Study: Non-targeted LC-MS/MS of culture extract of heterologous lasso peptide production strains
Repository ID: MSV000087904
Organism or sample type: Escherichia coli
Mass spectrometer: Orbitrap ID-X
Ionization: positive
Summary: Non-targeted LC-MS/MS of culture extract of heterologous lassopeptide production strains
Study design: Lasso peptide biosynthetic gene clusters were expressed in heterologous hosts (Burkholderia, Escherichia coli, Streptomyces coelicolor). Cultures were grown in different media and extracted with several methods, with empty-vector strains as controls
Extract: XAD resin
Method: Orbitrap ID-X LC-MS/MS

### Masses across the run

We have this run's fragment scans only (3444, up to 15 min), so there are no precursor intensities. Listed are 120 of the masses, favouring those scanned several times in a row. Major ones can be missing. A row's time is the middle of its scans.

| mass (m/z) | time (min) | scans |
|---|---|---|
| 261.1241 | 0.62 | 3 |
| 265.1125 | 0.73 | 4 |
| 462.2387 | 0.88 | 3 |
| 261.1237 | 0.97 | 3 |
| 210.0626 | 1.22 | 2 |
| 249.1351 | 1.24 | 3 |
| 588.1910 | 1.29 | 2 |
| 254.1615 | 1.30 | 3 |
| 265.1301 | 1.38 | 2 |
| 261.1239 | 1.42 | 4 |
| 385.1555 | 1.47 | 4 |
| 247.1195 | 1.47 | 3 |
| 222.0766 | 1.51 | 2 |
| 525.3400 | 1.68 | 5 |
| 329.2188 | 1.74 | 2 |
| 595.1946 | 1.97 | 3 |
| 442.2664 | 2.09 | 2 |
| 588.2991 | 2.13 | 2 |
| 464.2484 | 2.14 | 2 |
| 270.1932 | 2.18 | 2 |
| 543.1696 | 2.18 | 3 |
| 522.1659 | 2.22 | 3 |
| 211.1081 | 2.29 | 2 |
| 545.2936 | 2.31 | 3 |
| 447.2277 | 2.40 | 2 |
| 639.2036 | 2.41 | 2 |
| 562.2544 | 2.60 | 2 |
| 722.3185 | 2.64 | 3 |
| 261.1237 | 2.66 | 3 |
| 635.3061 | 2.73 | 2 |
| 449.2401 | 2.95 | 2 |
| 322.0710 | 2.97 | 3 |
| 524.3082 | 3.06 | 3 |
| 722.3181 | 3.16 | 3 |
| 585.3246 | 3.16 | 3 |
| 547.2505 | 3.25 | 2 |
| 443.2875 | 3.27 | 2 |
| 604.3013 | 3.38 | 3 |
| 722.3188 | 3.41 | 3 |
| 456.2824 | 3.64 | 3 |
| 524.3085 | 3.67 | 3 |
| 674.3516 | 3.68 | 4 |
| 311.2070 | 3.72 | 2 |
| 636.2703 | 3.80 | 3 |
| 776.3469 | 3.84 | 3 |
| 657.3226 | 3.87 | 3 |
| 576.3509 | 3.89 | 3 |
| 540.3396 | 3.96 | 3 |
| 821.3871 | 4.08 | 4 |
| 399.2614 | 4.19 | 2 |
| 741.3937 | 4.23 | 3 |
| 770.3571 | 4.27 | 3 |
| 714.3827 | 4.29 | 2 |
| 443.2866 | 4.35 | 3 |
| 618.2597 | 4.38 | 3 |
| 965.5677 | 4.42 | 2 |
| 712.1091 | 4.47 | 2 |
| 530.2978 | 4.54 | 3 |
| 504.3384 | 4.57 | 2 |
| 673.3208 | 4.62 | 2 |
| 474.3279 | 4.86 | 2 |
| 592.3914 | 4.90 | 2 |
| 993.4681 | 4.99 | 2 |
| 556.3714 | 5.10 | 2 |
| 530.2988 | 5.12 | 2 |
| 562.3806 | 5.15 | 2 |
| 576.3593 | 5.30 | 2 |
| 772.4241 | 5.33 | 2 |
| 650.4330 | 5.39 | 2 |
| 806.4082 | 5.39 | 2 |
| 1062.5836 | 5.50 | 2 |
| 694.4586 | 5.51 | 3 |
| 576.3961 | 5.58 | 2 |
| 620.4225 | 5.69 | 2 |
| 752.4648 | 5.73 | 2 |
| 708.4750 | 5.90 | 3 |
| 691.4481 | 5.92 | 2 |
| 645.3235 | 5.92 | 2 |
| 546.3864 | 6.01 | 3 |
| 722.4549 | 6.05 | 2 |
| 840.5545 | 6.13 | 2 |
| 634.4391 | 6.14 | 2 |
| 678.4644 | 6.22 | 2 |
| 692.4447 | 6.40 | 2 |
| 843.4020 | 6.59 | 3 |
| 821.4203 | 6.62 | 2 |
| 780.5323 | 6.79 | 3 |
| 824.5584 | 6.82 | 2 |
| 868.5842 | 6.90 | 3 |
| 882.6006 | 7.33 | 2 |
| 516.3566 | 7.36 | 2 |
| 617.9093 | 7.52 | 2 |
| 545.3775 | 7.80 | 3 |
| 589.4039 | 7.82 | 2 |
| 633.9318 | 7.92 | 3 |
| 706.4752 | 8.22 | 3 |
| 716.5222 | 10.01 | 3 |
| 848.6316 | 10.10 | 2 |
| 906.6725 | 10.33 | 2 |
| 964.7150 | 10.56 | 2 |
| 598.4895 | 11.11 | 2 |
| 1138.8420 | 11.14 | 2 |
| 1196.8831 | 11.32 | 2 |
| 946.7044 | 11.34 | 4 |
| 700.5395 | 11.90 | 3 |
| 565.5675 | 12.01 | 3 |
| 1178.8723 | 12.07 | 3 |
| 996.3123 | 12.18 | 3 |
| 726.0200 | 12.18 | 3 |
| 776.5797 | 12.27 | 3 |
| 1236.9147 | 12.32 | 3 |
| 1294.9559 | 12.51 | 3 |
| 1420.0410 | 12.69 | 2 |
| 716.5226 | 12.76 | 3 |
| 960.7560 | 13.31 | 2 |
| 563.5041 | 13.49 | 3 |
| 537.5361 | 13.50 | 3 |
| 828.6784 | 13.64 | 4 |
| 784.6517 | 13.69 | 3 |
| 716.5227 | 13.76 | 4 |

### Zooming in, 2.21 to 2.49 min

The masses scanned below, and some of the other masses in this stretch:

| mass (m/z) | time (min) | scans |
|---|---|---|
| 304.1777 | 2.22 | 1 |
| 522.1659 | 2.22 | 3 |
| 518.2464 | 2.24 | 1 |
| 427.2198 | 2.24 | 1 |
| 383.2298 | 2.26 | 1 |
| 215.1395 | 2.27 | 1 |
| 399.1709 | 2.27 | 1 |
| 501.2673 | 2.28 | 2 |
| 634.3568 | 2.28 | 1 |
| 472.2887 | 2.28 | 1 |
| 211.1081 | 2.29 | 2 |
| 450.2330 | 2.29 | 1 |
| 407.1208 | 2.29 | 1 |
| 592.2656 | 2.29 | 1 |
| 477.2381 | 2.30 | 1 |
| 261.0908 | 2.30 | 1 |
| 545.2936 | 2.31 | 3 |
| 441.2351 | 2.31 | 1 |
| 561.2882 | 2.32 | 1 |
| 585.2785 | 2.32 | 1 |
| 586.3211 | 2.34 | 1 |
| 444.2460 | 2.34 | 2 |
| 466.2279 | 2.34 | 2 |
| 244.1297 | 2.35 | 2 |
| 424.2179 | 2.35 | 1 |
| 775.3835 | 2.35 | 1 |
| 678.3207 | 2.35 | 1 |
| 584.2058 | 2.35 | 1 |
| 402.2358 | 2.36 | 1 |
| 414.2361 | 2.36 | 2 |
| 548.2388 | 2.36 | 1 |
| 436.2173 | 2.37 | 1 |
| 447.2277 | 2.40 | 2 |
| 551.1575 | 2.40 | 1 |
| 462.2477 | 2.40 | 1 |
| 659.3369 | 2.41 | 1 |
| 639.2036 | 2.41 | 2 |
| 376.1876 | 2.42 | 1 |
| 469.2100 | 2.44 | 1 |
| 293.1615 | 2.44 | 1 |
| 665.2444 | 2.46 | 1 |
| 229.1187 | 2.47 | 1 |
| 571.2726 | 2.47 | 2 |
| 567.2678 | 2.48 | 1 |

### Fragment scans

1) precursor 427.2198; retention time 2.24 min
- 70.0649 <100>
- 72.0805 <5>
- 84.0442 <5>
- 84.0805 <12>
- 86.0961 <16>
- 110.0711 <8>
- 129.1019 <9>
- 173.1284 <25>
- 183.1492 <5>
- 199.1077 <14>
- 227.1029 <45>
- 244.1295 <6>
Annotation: C19H31N4O7+; most likely C19H30N4O7 as [M+H]+. No structure assigned.
Peak formulas, by exact mass: 70.0649: C4H8N+; 72.0805: C4H10N+; 84.0442: C4H6NO+; 84.0805: C5H10N+; 86.0961: C5H12N+; 110.0711: C5H8N3+; 129.1019: C6H13N2O+; 173.1284: C8H17N2O2+; 183.1492: C10H19N2O+; 199.1077: C9H15N2O3+; 227.1029: C10H15N2O4+; 244.1295: C10H18N3O4+

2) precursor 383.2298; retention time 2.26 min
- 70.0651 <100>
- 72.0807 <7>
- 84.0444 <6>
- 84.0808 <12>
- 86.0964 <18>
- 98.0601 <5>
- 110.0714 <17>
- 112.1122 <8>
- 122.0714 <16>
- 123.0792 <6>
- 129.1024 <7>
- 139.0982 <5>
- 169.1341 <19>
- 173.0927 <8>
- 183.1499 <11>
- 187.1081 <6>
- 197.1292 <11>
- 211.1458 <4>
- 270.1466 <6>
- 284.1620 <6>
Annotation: Low-mass fragments fit 169.1341 C9H17N2O+, 129.1024 C6H13N2O+, 112.1122 C7H14N+, 110.0714 C5H8N3+, 86.0964 C5H12N+, 84.0808 C5H10N+, 84.0444 C4H6NO+, 72.0807 C4H10N+, 70.0651 C4H8N+. Possible markers: 110.0714 (histidine immonium), 86.0964 (leucine or isoleucine immonium), 70.0651 (proline immonium). Formula candidates: C18H31N4O5+ 0.31. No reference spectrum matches. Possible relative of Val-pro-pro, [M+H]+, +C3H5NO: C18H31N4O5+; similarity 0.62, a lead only.

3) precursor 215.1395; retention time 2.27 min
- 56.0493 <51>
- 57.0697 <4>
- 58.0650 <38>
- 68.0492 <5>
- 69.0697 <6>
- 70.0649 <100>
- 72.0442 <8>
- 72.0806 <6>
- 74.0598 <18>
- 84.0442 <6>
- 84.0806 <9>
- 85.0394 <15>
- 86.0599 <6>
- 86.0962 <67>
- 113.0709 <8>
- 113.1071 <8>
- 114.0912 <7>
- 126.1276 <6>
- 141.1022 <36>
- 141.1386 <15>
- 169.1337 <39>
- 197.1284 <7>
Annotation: Composition C10H19N2O3+; not identified further.
Peak formulas, by exact mass: 56.0493: C3H6N+; 57.0697: C4H9+; 58.0650: C3H8N+; 68.0492: C4H6N+; 69.0697: C5H9+; 70.0649: C4H8N+; 72.0442: C3H6NO+; 72.0806: C4H10N+; 74.0598: C3H8NO+; 84.0442: C4H6NO+; 84.0806: C5H10N+; 85.0394: C3H5N2O+; 86.0599: C4H8NO+; 86.0962: C5H12N+; 113.0709: C5H9N2O+; 113.1071: C6H13N2+; 114.0912: C6H12NO+; 126.1276: C8H16N+ loss of C2H3NO3; 141.1022: C7H13N2O+ loss of C3H6O2; 141.1386: C8H17N2+ loss of C2H2O3; 169.1337: C9H17N2O+ loss of CH2O2; 197.1284: C10H17N2O2+ loss of H2O

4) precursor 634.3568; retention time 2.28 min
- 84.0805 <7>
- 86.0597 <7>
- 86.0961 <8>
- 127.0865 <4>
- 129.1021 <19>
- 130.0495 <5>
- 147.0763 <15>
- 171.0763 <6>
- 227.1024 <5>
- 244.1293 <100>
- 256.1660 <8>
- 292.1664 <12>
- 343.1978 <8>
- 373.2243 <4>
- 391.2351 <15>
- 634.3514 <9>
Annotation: C30H48N7O8+; most likely C30H47N7O8 as [M+H]+. No structure assigned.
Possible structures for C30H47N7O8 [M+H]+ (probability): CC(C)C(NC(=O)C(CCCCN)NC(=O)C(N)Cc1ccc(O)cc1)C(=O)N1CCCC1C(=O)NC(CCC(N)=O)C(=O)O (in silico) 21%; CC(C)C(NC(=O)C(Cc1ccc(O)cc1)NC(=O)C(N)CCCCN)C(=O)N1CCCC1C(=O)NC(CCC(N)=O)C(=O)O (in silico) 4%; other 75%
Peak formulas, by exact mass: 84.0805: C5H10N+; 86.0597: C4H8NO+; 86.0961: C5H12N+; 127.0865: C6H11N2O+; 129.1021: C6H13N2O+; 130.0495: C5H8NO3+; 147.0763: C5H11N2O3+; 171.0763: C7H11N2O3+; 227.1024: C10H15N2O4+; 256.1660: C12H22N3O3+; 292.1664: C15H22N3O3+; 343.1978: C15H27N4O5+; 373.2243: C20H29N4O3+; 391.2351: C20H31N4O4+; 634.3514: C30H48N7O8+ precursor

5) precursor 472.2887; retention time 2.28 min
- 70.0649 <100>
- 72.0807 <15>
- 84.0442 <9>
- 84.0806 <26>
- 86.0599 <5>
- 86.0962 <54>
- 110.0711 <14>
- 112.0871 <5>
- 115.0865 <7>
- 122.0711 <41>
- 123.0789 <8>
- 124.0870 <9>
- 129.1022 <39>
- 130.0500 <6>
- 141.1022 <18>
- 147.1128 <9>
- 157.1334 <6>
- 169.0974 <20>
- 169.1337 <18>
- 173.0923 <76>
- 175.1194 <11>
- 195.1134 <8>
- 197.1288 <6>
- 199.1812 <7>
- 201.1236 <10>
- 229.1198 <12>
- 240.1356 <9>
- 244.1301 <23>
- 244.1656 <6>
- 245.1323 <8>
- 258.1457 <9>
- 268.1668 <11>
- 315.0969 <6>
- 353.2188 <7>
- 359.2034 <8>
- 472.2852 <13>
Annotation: Low-mass fragments fit 173.0923 C7H13N2O3+, 169.1337 C9H17N2O+, 169.0974 C8H13N2O2+, 157.1334 C8H17N2O+, 147.1128 C6H15N2O2+, 141.1022 C7H13N2O+, 130.0500 C5H8NO3+, 129.1022 C6H13N2O+, 124.0870 C6H10N3+, 122.0711 C6H8N3+, 115.0865 C5H11N2O+, 110.0711 C5H8N3+, 86.0962 C5H12N+, 86.0599 C4H8NO+, 84.0806 C5H10N+, 84.0442 C4H6NO+, 72.0807 C4H10N+, 70.0649 C4H8N+. Possible markers: 86.0962 (leucine or isoleucine immonium), 84.0806 (lysine or pipecolate immonium), 70.0649 (proline immonium). No confident formula. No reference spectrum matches.

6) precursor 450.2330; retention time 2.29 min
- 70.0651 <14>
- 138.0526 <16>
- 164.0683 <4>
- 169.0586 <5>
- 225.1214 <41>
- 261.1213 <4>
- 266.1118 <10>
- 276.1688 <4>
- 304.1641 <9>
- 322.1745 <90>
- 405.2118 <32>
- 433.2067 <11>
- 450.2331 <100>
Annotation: C19H33N5NaO6+; most likely C19H33N5O6 as [M+Na]+. No structure assigned.
Possible structures for C19H33N5O6 [M+Na]+ (probability): CC(C)CC(NC(=O)C(C)N)C(=O)N1CCCC1C(=O)NC(CCC(N)=O)C(=O)O (in silico) 14%; CCC(C)C(NC(=O)C(C)N)C(=O)N1CCCC1C(=O)NC(CCC(N)=O)C(=O)O (in silico) 5%; other 81%
Peak formulas, by exact mass: 70.0651: C4H8N+; 138.0526: C5H9NNaO2+; 164.0683: C7H11NNaO2+; 169.0586: C5H10N2NaO3+; 225.1214: C9H18N2NaO3+; 261.1213: C12H18N2NaO3+; 266.1118: C10H17N3NaO4+; 276.1688: C13H23N3NaO2+; 322.1745: C14H25N3NaO4+; 405.2118: C18H30N4NaO5+ loss of CH3NO; 433.2067: C19H30N4NaO6+ loss of NH3; 450.2331: C19H33N5NaO6+ precursor

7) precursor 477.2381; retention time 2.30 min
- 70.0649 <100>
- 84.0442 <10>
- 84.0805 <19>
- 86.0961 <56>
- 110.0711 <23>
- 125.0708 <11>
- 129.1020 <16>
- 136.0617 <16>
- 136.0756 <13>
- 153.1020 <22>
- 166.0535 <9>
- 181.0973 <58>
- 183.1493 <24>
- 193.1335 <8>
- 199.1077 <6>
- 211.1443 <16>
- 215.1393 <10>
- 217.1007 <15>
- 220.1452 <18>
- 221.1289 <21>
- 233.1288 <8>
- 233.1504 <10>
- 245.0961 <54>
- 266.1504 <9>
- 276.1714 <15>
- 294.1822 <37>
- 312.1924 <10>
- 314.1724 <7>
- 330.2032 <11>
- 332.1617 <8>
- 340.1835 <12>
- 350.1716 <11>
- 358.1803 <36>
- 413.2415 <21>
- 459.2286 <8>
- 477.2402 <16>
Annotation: Formula candidates: C28H33N2O5+ 0.61. Assuming C28H33N2O5+: peaks explained: 459.2286 C28H31N2O4+, 358.1803 C24H24NO2+, 245.0961 C18H13O+, 233.1504 C10H21N2O4+, 233.1288 C13H17N2O2+, 221.1289 C12H17N2O2+, 217.1007 C17H13+, 215.1393 C10H19N2O3+, 211.1443 C11H19N2O2+, 199.1077 C9H15N2O3+, 193.1335 C11H17N2O+, 183.1493 C10H19N2O+, 181.0973 C9H13N2O2+, 153.1020 C8H13N2O+, 136.0756 C8H10NO+, 129.1020 C6H13N2O+, 125.0708 C6H9N2O+, 86.0961 C5H12N+, 84.0805 C5H10N+, 84.0442 C4H6NO+, 70.0649 C4H8N+. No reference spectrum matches.

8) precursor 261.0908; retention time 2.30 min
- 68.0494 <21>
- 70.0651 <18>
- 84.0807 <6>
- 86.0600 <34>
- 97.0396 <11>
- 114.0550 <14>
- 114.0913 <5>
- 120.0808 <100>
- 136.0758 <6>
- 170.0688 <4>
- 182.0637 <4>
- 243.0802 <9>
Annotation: Ion formula probably C10H17N2O4S+.
Peak formulas, by exact mass: 68.0494: C4H6N+; 70.0651: C4H8N+; 84.0807: C5H10N+; 86.0600: C4H8NO+; 97.0396: C4H5N2O+; 114.0550: C5H8NO2+; 114.0913: C6H12NO+; 120.0808: C8H10N+; 136.0758: C8H10NO+; 182.0637: C9H12NOS+ loss of CH5NO3; 243.0802: C10H15N2O3S+ loss of H2O

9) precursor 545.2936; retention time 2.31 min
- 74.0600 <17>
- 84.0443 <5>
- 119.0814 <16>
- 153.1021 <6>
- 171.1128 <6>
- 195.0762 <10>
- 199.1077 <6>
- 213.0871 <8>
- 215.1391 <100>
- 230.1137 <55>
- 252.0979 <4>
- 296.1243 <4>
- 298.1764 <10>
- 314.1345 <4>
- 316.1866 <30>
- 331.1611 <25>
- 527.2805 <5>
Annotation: C23H41N6O9+; most likely C23H40N6O9 as [M+H]+. No structure assigned. Likely class: Carboxylic acids and derivatives.
Possible structures for C23H40N6O9 [M+H]+ (probability): CC(C)C(NC(=O)C1CCCN1C(=O)C(NC(=O)C(CCC(N)=O)NC(=O)C(N)C(C)O)C(C)O)C(=O)O (in silico) 22%; other 78%
Peak formulas, by exact mass: 74.0600: C3H8NO+; 84.0443: C4H6NO+; 119.0814: C4H11N2O2+; 153.1021: C8H13N2O+; 171.1128: C8H15N2O2+; 195.0762: C9H11N2O3+; 199.1077: C9H15N2O3+; 213.0871: C9H13N2O4+; 215.1391: C10H19N2O3+; 230.1137: C9H16N3O4+; 252.0979: C11H14N3O4+; 296.1243: C13H18N3O5+; 298.1764: C14H24N3O4+; 314.1345: C13H20N3O6+; 316.1866: C14H26N3O5+; 331.1611: C13H23N4O6+; 527.2805: C23H39N6O8+ loss of H2O

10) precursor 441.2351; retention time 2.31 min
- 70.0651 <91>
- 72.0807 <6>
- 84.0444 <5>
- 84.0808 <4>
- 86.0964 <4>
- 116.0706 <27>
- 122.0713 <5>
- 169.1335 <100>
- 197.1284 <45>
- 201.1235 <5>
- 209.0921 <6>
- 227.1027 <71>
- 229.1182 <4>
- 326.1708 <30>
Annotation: C20H33N4O7+; most likely C20H32N4O7 as [M+H]+. No structure assigned.
Possible structures for C20H32N4O7 [M+H]+ (probability): CC(C)C(NC(=O)C1CCCN1)C(=O)NC(CCC(=O)O)C(=O)N1CCCC1C(=O)O (in silico) 22%; other 78%
Peak formulas, by exact mass: 70.0651: C4H8N+; 72.0807: C4H10N+; 84.0444: C4H6NO+; 84.0808: C5H10N+; 86.0964: C5H12N+; 116.0706: C5H10NO2+; 122.0713: C6H8N3+; 169.1335: C9H17N2O+; 197.1284: C10H17N2O2+; 201.1235: C9H17N2O3+; 209.0921: C10H13N2O3+; 227.1027: C10H15N2O4+; 229.1182: C10H17N2O4+; 326.1708: C15H24N3O5+

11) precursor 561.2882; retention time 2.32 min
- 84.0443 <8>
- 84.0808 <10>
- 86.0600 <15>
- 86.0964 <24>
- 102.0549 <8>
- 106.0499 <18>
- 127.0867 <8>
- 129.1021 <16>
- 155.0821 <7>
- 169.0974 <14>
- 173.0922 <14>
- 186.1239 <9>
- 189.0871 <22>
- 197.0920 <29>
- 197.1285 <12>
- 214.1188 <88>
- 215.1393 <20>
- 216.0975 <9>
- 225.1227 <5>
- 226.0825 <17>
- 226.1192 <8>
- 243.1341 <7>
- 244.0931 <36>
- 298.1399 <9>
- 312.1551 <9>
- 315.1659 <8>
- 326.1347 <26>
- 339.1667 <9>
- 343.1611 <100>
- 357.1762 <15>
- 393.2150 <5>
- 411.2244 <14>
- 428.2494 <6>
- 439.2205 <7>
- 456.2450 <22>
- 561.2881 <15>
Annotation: C23H41N6O10+; most likely C23H40N6O10 as [M+H]+. No structure assigned.
Possible structures for C23H40N6O10 [M+H]+ (probability): CCC(C)C(NC(=O)C(CCC(=O)O)NC(=O)C(CC(N)=O)NC(=O)C(N)C(C)C)C(=O)NC(CO)C(=O)O (in silico) 15%; other 85%
Peak formulas, by exact mass: 84.0443: C4H6NO+; 84.0808: C5H10N+; 86.0600: C4H8NO+; 86.0964: C5H12N+; 102.0549: C4H8NO2+; 106.0499: C3H8NO3+; 127.0867: C6H11N2O+; 129.1021: C6H13N2O+; 155.0821: C7H11N2O2+; 169.0974: C8H13N2O2+; 173.0922: C7H13N2O3+; 186.1239: C8H16N3O2+; 189.0871: C7H13N2O4+; 197.0920: C9H13N2O3+; 197.1285: C10H17N2O2+; 214.1188: C9H16N3O3+; 215.1393: C10H19N2O3+; 216.0975: C8H14N3O4+; 225.1227: C11H17N2O3+; 226.0825: C9H12N3O4+; 226.1192: C10H16N3O3+; 244.0931: C9H14N3O5+; 298.1399: C13H20N3O5+; 312.1551: C14H22N3O5+; 326.1347: C14H20N3O6+; 339.1667: C15H23N4O5+; 456.2450: C20H34N5O7+; 561.2881: C23H41N6O10+ precursor

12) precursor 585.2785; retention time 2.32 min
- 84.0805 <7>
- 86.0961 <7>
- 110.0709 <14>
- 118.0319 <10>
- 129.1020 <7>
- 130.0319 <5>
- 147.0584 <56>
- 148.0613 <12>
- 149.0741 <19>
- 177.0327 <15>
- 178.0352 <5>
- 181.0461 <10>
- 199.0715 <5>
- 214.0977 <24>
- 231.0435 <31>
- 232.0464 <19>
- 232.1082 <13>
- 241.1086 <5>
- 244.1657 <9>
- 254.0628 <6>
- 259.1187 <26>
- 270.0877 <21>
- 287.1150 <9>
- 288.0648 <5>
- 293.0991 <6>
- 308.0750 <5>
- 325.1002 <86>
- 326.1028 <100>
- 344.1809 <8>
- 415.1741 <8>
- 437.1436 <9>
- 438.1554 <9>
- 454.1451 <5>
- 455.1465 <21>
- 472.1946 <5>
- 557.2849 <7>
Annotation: Low-mass fragments fit 110.0709 C5H8N3+, 86.0961 C5H12N+, 84.0805 C5H10N+. No confident formula. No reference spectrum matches.

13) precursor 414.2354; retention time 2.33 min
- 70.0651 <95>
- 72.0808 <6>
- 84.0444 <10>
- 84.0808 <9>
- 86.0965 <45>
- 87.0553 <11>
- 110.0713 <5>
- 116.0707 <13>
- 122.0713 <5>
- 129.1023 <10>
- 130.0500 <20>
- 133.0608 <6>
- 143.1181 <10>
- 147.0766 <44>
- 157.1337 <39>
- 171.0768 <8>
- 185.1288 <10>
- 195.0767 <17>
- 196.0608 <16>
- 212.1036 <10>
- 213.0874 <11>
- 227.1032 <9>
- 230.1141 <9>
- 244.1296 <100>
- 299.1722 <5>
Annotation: C18H32N5O6+; most likely C18H31N5O6 as [M+H]+. No structure assigned.
Peak formulas, by exact mass: 70.0651: C4H8N+; 72.0808: C4H10N+; 84.0444: C4H6NO+; 84.0808: C5H10N+; 86.0965: C5H12N+; 87.0553: C3H7N2O+; 110.0713: C5H8N3+; 116.0707: C5H10NO2+; 122.0713: C6H8N3+; 129.1023: C6H13N2O+; 130.0500: C5H8NO3+; 133.0608: C4H9N2O3+; 143.1181: C7H15N2O+; 147.0766: C5H11N2O3+; 157.1337: C8H17N2O+; 171.0768: C7H11N2O3+; 185.1288: C9H17N2O2+; 195.0767: C9H11N2O3+; 212.1036: C9H14N3O3+; 213.0874: C9H13N2O4+; 227.1032: C10H15N2O4+; 230.1141: C9H16N3O4+; 244.1296: C10H18N3O4+; 299.1722: C13H23N4O4+

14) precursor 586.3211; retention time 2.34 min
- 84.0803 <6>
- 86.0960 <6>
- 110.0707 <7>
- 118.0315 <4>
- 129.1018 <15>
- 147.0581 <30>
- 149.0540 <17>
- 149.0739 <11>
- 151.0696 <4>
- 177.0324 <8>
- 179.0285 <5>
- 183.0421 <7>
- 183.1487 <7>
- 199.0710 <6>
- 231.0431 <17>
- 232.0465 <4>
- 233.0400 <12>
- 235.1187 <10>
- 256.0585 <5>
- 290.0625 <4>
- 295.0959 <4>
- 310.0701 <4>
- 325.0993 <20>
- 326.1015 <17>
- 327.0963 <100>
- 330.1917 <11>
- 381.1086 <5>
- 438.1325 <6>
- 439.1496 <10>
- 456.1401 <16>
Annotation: Ion formula probably C25H44N7O9+. This scan alone may not settle the call.
Peak formulas, by exact mass: 84.0803: C5H10N+; 86.0960: C5H12N+; 110.0707: C5H8N3+; 129.1018: C6H13N2O+; 183.1487: C10H19N2O+; 199.0710: C8H11N2O4+; 233.0400: C7H9N2O7+; 256.0585: C10H6N7O2+; 295.0959: C18H15O4+; 310.0701: C17H12NO5+; 325.0993: C9H17N4O9+; 327.0963: C14H17NO8+•

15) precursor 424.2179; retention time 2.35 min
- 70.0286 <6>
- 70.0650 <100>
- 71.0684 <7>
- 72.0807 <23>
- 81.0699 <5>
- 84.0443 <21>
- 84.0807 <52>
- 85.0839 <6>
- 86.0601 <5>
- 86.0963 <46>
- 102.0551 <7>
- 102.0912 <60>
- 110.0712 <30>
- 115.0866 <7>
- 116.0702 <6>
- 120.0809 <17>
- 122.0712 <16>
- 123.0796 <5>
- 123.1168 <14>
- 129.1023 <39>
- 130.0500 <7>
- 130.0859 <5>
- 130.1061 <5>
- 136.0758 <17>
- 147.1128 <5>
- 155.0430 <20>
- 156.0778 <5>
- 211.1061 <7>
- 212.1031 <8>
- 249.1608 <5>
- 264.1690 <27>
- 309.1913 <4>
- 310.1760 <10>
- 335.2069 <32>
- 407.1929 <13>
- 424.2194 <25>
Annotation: C17H31N5NaO6+; most likely C17H31N5O6 as [M+Na]+. No structure assigned. This ion alone may not settle the call.
Peak formulas, by exact mass: 70.0286: C3H4NO+; 70.0650: C4H8N+; 72.0807: C4H10N+; 81.0699: C6H9+; 84.0443: C4H6NO+; 84.0807: C5H10N+; 86.0601: C4H8NO+; 86.0963: C5H12N+; 102.0551: C4H8NO2+; 102.0912: C5H12NO+; 110.0712: C5H8N3+; 115.0866: C5H11N2O+; 116.0702: C5H10NO2+; 120.0809: C8H10N+; 122.0712: C6H8N3+; 123.0796: C8H11O+; 123.1168: C9H15+; 129.1023: C6H13N2O+; 130.0500: C5H8NO3+; 130.0859: C6H12NO2+; 136.0758: C8H10NO+; 147.1128: C6H15N2O2+; 155.0430: C4H8N2NaO3+; 156.0778: C9H11NNa+; 211.1061: C8H16N2NaO3+; 212.1031: C9H14N3O3+; 249.1608: C14H21N2O2+; 264.1690: C12H23N3NaO2+; 309.1913: C15H25N4O3+; 310.1760: C15H24N3O4+; 424.2194: C17H31N5NaO6+ precursor

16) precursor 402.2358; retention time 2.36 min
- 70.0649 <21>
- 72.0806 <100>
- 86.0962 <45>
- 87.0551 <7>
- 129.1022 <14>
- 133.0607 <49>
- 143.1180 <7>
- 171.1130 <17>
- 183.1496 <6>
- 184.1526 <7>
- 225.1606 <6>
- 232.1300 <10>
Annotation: Appears at about the same time as scan 15, and together they fit one molecule, C17H31N5O6, as [M+Na]+ there and [M+H]+ here. The ion is then C17H32N5O6+.
Possible structures for C17H31N5O6 [M+H]+ (probability): CCC(C)C(N)C(=O)NCC(=O)NC(C(=O)NC(CC(N)=O)C(=O)O)C(C)C (in silico) 10%; CC(C)CC(N)C(=O)NCC(=O)NC(C(=O)NC(CC(N)=O)C(=O)O)C(C)C (in silico) 6%; other 84%
Peak formulas, by exact mass: 70.0649: C4H8N+; 72.0806: C4H10N+; 86.0962: C5H12N+; 87.0551: C3H7N2O+; 129.1022: C6H13N2O+; 133.0607: C4H9N2O3+; 143.1180: C7H15N2O+; 171.1130: C8H15N2O2+; 183.1496: C10H19N2O+; 225.1606: C12H21N2O2+; 232.1300: C9H18N3O4+

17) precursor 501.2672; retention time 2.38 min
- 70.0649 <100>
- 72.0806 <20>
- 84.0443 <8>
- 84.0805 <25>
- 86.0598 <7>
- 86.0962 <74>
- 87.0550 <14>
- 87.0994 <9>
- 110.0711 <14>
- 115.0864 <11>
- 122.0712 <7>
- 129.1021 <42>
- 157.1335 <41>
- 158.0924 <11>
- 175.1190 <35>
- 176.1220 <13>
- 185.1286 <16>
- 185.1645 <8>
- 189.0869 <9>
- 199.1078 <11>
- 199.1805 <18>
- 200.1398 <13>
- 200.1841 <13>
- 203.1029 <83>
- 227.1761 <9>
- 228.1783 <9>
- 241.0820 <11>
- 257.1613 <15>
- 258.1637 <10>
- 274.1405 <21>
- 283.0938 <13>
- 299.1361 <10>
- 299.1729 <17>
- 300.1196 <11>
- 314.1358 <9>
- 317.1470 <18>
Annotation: C21H37N6O8+; most likely C21H36N6O8 as [M+H]+. No structure assigned. Likely class: Polypeptides.
Possible structures for C21H36N6O8 [M+H]+ (probability): CC(C)CC(NC(=O)C(C)N)C(=O)NC(CC(N)=O)C(=O)N1CCCC1C(=O)NC(CO)C(=O)O (in silico) 16%; CC(C)CC(NC(=O)C(C)N)C(=O)NC(CC(N)=O)C(=O)NC(CO)C(=O)N1CCCC1C(=O)O 3%; other 81%
Peak formulas, by exact mass: 70.0649: C4H8N+; 72.0806: C4H10N+; 84.0443: C4H6NO+; 84.0805: C5H10N+; 86.0598: C4H8NO+; 86.0962: C5H12N+; 87.0550: C3H7N2O+; 110.0711: C5H8N3+; 115.0864: C5H11N2O+; 122.0712: C6H8N3+; 129.1021: C6H13N2O+; 157.1335: C8H17N2O+; 158.0924: C6H12N3O2+; 175.1190: C6H15N4O2+; 185.1286: C9H17N2O2+; 185.1645: C10H21N2O+; 189.0869: C7H13N2O4+; 199.1078: C9H15N2O3+; 199.1805: C11H23N2O+; 200.1398: C9H18N3O2+; 203.1029: C8H15N2O4+; 227.1761: C12H23N2O2+; 241.0820: C10H13N2O5+; 257.1613: C11H21N4O3+; 274.1405: C11H20N3O5+; 283.0938: C12H15N2O6+; 299.1729: C15H25NO5+•; 300.1196: C12H18N3O6+

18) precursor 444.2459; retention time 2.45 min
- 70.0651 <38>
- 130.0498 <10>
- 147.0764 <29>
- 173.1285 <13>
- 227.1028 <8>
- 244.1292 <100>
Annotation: C19H34N5O7+; most likely C19H33N5O7 as [M+H]+. No structure assigned.
Peak formulas, by exact mass: 70.0651: C4H8N+; 130.0498: C5H8NO3+; 147.0764: C5H11N2O3+; 173.1285: C8H17N2O2+; 227.1028: C10H15N2O4+; 244.1292: C10H18N3O4+

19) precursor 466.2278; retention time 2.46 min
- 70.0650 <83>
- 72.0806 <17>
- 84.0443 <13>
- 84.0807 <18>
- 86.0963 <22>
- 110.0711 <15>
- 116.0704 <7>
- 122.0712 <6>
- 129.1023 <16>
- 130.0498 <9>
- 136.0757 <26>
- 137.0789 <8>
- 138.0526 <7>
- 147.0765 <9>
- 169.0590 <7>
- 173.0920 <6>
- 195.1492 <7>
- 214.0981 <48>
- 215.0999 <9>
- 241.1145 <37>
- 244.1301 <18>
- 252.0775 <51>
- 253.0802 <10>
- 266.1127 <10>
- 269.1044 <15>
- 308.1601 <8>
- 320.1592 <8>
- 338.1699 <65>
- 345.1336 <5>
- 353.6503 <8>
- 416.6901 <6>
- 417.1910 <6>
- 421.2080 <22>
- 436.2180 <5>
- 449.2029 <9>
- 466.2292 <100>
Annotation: Elutes with scan 18, and the two masses fit one molecule, C19H33N5O7, as [M+H]+ there and [M+Na]+ here. So this ion is probably C19H33N5NaO7+.
Peak formulas, by exact mass: 70.0650: C4H8N+; 72.0806: C4H10N+; 84.0443: C4H6NO+; 84.0807: C5H10N+; 86.0963: C5H12N+; 110.0711: C5H8N3+; 116.0704: C5H10NO2+; 122.0712: C6H8N3+; 129.1023: C6H13N2O+; 130.0498: C5H8NO3+; 136.0757: C8H10NO+; 138.0526: C5H9NNaO2+; 147.0765: C5H11N2O3+; 169.0590: C5H10N2NaO3+; 173.0920: C7H13N2O3+; 195.1492: C11H19N2O+; 214.0981: C12H12N3O+; 241.1145: C6H17N4O6+; 269.1044: C16H15NO3+•; 308.1601: C15H22N3O4+; 436.2180: C18H31N5NaO6+ loss of CH2O; 449.2029: C19H30N4NaO7+ loss of NH3; 466.2292: C19H33N5NaO7+ precursor

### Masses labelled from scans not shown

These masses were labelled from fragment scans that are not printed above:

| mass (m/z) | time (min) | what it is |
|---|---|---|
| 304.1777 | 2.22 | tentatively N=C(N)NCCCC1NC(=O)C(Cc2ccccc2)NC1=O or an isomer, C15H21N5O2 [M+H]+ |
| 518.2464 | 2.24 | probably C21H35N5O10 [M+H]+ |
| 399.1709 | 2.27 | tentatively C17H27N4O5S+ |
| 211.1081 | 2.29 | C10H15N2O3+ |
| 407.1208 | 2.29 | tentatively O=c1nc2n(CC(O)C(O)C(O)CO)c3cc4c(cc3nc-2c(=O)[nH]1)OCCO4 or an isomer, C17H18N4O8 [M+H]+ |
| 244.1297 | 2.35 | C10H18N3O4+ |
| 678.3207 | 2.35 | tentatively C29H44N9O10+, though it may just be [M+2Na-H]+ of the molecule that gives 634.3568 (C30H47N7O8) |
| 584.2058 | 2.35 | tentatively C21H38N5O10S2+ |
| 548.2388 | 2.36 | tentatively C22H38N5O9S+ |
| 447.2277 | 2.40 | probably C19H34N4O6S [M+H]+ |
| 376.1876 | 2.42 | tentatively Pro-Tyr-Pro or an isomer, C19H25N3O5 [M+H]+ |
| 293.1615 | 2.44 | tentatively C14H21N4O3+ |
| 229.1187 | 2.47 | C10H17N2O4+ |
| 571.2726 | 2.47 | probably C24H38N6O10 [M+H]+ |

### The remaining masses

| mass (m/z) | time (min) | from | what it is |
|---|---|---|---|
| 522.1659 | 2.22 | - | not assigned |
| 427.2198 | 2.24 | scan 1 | probably C19H30N4O7 [M+H]+ |
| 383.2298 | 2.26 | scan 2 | not assigned |
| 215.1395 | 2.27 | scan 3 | C10H19N2O3+ |
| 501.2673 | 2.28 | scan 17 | probably C21H36N6O8 [M+H]+ |
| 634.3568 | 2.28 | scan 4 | probably C30H47N7O8 [M+H]+ |
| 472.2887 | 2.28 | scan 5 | not assigned |
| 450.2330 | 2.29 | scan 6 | probably C19H33N5O6 [M+Na]+ |
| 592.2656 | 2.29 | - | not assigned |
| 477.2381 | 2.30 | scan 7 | not assigned |
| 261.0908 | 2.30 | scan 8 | tentatively C10H17N2O4S+ |
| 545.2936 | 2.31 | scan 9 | probably C23H40N6O9 [M+H]+ |
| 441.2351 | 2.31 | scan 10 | probably C20H32N4O7 [M+H]+ |
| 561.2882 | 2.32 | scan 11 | probably C23H40N6O10 [M+H]+ |
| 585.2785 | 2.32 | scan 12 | not assigned |
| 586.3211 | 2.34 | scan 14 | tentatively C25H44N7O9+ |
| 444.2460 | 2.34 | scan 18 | probably C19H33N5O7 [M+H]+ |
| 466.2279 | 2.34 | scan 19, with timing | probably [M+Na]+ of the molecule that gives 444.2460 (C19H33N5O7) |
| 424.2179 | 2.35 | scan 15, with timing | probably [M+Na]+ of the molecule that gives 402.2358 (C17H31N5O6) |
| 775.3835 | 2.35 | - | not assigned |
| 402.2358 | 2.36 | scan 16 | probably C17H31N5O6 [M+H]+ |
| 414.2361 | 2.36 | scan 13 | probably C18H31N5O6 [M+H]+ |
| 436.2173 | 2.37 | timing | probably [M+Na]+ of the molecule that gives 414.2361 (C18H31N5O6) |
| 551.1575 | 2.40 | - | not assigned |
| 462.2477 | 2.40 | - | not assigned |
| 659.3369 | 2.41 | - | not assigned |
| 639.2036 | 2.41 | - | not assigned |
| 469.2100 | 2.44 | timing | probably [M+Na]+ of the molecule that gives 447.2277 (C19H34N4O6S) |
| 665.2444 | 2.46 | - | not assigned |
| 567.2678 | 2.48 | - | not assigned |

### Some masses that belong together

- At 2.34 min, 2 masses probably come from one molecule, C19H33N5O7: 444.2460 [M+H]+ and 466.2279 [M+Na]+.
- At 2.36 min, 2 masses probably come from one molecule, C17H31N5O6: 402.2358 [M+H]+ and 424.2179 [M+Na]+.
- At 2.36 min, 2 masses probably come from one molecule, C18H31N5O6: 414.2361 [M+H]+ and 436.2173 [M+Na]+.
- At 2.40 min, 2 masses probably come from one molecule, C19H34N4O6S: 447.2277 [M+H]+ and 469.2100 [M+Na]+.